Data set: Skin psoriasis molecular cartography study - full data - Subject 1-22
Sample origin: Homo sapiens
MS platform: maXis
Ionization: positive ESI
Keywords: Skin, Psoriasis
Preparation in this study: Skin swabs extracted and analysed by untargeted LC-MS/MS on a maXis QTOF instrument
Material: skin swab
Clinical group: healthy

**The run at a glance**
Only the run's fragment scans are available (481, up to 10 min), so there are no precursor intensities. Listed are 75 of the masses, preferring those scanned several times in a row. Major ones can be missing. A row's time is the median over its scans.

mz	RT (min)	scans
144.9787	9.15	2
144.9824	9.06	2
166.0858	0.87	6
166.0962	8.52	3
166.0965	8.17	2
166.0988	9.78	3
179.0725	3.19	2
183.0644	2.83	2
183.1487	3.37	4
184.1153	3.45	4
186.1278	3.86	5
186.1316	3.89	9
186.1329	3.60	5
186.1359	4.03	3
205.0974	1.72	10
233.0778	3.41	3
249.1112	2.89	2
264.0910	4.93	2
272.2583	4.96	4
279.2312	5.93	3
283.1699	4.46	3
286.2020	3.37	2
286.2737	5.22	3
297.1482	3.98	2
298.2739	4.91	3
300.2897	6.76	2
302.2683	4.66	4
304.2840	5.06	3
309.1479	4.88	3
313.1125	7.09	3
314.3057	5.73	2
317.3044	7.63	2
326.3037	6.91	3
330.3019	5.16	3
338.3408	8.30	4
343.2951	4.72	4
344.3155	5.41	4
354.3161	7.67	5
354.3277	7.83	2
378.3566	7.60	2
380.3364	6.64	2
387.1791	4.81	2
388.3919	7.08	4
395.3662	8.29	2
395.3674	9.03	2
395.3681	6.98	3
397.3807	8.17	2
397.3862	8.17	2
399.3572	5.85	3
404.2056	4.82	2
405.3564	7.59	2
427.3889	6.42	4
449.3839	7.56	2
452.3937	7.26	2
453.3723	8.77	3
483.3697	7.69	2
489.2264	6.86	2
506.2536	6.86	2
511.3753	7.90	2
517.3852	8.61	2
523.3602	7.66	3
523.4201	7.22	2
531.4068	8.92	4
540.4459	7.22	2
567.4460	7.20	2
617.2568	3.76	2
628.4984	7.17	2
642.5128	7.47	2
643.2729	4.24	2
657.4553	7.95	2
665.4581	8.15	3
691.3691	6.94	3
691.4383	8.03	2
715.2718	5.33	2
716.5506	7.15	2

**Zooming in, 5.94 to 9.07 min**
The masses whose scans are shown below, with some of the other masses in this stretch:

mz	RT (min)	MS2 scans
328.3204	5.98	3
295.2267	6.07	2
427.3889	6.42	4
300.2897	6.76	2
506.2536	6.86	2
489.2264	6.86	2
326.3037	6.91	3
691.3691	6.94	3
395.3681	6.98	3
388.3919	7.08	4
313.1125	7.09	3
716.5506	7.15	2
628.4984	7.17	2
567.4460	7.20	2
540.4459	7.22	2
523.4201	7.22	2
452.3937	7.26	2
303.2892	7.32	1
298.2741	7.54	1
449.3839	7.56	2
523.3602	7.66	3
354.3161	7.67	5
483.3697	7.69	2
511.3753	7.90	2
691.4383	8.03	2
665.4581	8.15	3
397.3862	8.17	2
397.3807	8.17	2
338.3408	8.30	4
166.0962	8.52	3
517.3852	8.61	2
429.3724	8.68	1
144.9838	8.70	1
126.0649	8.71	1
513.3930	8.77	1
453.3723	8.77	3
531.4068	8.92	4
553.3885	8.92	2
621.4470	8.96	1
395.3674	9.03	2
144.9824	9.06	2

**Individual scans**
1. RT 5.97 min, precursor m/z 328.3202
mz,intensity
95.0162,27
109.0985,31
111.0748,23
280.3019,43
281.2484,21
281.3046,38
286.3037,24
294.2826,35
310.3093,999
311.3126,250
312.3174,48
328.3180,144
Composition C20H42NO2+; not identified further.
Possible structures for C20H41NO2 [M+H]+ (probability):
  N,N-Dimethylsphingosine, CCCCCCCCCCCCCC=CC(O)C(CO)N(C)C: 0.17
  NAE 18:0, CCCCCCCCCCCCCCCCCC(=O)NCCO: 0.04
  other: 0.79

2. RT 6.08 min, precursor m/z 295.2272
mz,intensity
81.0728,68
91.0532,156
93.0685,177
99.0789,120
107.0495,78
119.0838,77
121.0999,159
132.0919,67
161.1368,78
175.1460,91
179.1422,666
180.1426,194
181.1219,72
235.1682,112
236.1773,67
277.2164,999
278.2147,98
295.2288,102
Fragment formulas: 277.2164 C18H29O2+, 179.1422 C12H19O+, 121.0999 C9H13+. Ion C18H31O3+, likely [M+H]+ of C18H30O3; structure open.

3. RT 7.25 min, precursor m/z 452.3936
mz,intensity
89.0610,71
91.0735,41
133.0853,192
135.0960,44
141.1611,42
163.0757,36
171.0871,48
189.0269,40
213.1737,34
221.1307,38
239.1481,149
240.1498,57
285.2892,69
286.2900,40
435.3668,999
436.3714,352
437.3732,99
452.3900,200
Ion C24H54NO6+, likely [M+NH4]+ of C24H50O6; structure open.
Possible structures for C24H50O6 [M+NH4]+ (probability):
  CCCCCCCCCCCCCCOCCOCCOCCOCCOCCO: 0.52
  other: 0.48

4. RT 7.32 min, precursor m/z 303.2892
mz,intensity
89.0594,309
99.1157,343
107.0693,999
Fragments: 107.0693 C4H11O3+, 99.1157 C7H15+. Composition C18H39O3+; not identified further.
Possible structures for C18H38O3 [M+H]+ (probability):
  5-butoxyperoxy-5-butyldecane, CCCCCC(CCCC)(CCCC)OOOCCCC: 0.08
  2-(2-tetradecan-7-yloxyethoxy)ethanol, CCCCCCCC(CCCCCC)OCCOCCO: 0.05
  other: 0.87

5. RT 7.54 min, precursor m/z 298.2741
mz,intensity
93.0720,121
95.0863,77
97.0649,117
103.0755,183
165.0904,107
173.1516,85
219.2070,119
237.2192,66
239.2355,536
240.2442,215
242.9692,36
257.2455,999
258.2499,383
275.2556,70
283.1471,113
Assigned product ions: 257.2455 C16H33O2+, 239.2355 C16H31O+, 103.0755 C5H11O2+, 97.0649 C6H9O+. Composition C18H36NO2+; not identified further.

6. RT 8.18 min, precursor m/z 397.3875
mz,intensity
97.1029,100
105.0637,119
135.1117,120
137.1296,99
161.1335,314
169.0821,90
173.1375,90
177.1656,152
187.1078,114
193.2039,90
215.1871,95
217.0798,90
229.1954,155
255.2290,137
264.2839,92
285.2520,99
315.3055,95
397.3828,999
Fragments with one fitting formula: 161.1335 C12H17+, 135.1117 C5H15N2O2+. No confident formula. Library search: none.

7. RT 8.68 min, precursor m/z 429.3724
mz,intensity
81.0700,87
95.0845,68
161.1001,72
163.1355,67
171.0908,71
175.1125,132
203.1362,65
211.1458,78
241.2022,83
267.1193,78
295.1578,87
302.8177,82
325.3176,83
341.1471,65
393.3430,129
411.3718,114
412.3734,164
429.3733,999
Fragments: 175.1125 C12H15O+, 95.0845 C7H11+, 81.0700 C6H9+. Tentative composition C29H49O2+.

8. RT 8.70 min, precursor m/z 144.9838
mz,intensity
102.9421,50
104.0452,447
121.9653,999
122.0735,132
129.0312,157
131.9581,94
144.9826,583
Tentative composition C5H2N2NaS+. This scan alone may not settle the call. Much of the strong signal is not assigned to this ion.

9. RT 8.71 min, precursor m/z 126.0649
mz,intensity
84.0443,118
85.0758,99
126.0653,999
Tentative composition C5H8N3O+.
Possible structures for C5H7N3O [M+H]+ (probability):
  2-amino-4-hydroxy-6-methylpyrimidine, Cc1cc(O)nc(N)n1: 0.33
  other: 0.67

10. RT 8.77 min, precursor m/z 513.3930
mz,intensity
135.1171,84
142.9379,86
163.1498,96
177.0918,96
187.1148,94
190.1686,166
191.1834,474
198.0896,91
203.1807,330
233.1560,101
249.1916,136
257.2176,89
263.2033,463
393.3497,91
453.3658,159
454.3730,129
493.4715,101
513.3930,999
Peaks explained: 393.3497 C29H45+, 203.1807 C15H23+, 177.0918 C11H13O2+, 135.1171 C10H15+. Composition C33H53O4+; not identified further. Much of the strong signal is not assigned to this ion.

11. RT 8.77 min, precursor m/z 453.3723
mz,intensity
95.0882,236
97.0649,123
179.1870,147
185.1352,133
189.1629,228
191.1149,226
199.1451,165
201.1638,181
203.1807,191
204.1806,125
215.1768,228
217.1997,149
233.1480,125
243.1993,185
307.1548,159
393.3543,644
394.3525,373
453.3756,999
Assigned ions: 203.1807 C15H23+, 201.1638 C15H21+, 189.1629 C14H21+, 97.0649 C6H9O+. Tentative composition C31H49O2+. May be an in-source fragment. Much of the strong signal is not assigned to this ion.

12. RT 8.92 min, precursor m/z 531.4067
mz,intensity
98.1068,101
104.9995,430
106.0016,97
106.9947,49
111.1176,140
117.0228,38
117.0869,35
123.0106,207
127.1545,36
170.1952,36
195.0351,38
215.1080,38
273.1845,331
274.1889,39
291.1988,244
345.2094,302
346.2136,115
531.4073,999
Assigned ions: 345.2094 C18H33O4S+, 273.1845 C18H25O2+, 104.9995 C3H5O2S+. [M+H]+ of C30H58O5S; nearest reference C(CCCCCCC)CCCCOC(=O)CCSCCC(=O)OCCCCCCC(O)CCCCC, or a close isomer. Branching and double-bond position are not determined by this spectrum.

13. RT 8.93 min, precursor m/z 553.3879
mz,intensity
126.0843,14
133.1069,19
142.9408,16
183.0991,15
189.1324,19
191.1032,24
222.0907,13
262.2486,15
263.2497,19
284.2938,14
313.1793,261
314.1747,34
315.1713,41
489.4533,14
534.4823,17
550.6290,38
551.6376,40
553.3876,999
Appears at about the same time as scan 12, and together they fit one molecule, C30H58O5S, as [M+H]+ there and [M+Na]+ here. Tentatively CCCCCCCCCCCCOC(=O)CCSCCC(=O)OCCCCCCC(O)CCCCC or a related isomer (C30H58O5S, [M+Na]+). Likely class: Carboxylic acids and derivatives. Another ion of the same compound would help confirm this.

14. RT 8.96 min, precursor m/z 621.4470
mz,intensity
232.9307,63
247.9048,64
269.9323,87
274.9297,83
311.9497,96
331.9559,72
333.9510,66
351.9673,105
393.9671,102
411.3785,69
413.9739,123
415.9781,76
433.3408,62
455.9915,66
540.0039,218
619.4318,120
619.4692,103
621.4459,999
Tentative composition C38H62NaO5+. Another ion of the same compound would help confirm this.

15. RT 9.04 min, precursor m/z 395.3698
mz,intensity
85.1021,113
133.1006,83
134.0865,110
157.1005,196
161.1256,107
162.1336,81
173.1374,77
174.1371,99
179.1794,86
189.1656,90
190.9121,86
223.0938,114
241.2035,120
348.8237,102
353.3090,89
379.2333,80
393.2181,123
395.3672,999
Tentative composition C29H47+. This scan alone may not settle the call.

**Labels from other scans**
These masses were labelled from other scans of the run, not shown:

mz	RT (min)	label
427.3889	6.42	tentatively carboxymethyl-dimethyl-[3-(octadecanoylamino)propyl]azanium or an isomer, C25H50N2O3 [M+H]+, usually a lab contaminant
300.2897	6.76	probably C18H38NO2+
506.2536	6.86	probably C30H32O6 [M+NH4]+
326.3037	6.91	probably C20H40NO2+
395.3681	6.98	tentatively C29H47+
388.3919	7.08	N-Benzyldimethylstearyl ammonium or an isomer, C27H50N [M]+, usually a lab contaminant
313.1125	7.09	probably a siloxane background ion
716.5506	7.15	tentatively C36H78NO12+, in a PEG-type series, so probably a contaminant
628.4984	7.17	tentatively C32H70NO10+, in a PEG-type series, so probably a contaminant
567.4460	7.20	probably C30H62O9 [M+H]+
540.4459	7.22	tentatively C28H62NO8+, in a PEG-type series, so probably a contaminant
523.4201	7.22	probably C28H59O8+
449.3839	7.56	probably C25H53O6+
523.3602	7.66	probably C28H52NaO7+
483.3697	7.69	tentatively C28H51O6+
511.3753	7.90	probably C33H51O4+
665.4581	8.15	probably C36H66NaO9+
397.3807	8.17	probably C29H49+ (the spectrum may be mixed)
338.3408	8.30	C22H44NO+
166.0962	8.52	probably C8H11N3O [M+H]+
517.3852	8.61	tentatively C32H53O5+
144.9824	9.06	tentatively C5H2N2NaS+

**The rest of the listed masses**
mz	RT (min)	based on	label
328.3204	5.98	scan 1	C20H42NO2+
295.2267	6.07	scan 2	probably C18H30O3 [M+H]+
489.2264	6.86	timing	probably [M+H]+ of the molecule that gives 506.2536 (C30H32O6)
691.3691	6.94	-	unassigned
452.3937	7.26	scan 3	probably C24H50O6 [M+NH4]+, in a PEG-type series, so probably a contaminant
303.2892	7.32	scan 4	C18H39O3+
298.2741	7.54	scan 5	C18H36NO2+
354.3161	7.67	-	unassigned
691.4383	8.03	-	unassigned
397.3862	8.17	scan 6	unassigned
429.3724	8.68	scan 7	tentatively C29H49O2+
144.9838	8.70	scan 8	tentatively C5H2N2NaS+ (the spectrum may be mixed)
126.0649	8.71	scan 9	tentatively C5H8N3O+
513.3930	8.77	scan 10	probably C33H53O4+ (the spectrum may be mixed)
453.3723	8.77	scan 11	tentatively C31H49O2+ (the spectrum may be mixed)
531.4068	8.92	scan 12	tentatively CCCCCCCCCCCCOC(=O)CCSCCC(=O)OCCCCCCC(O)CCCCC or an isomer, C30H58O5S [M+H]+, usually a lab contaminant
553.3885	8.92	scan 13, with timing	probably [M+Na]+ of the molecule that gives 531.4068 (tentatively CCCCCCCCCCCCOC(=O)CCSCCC(=O)OCCCCCCC(O)CCCCC or an isomer), usually a lab contaminant
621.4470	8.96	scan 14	tentatively C38H62NaO5+
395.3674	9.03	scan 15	tentatively C29H47+

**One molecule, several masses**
- At 6.86 min, 2 masses probably come from one molecule, C30H32O6: 506.2536 [M+NH4]+ and 489.2264 [M+H]+.
- At 8.92 min, 2 masses probably come from one molecule, tentatively CCCCCCCCCCCCOC(=O)CCSCCC(=O)OCCCCCCC(O)CCCCC or an isomer (C30H58O5S), usually a lab contaminant: 531.4068 [M+H]+ and 553.3885 [M+Na]+.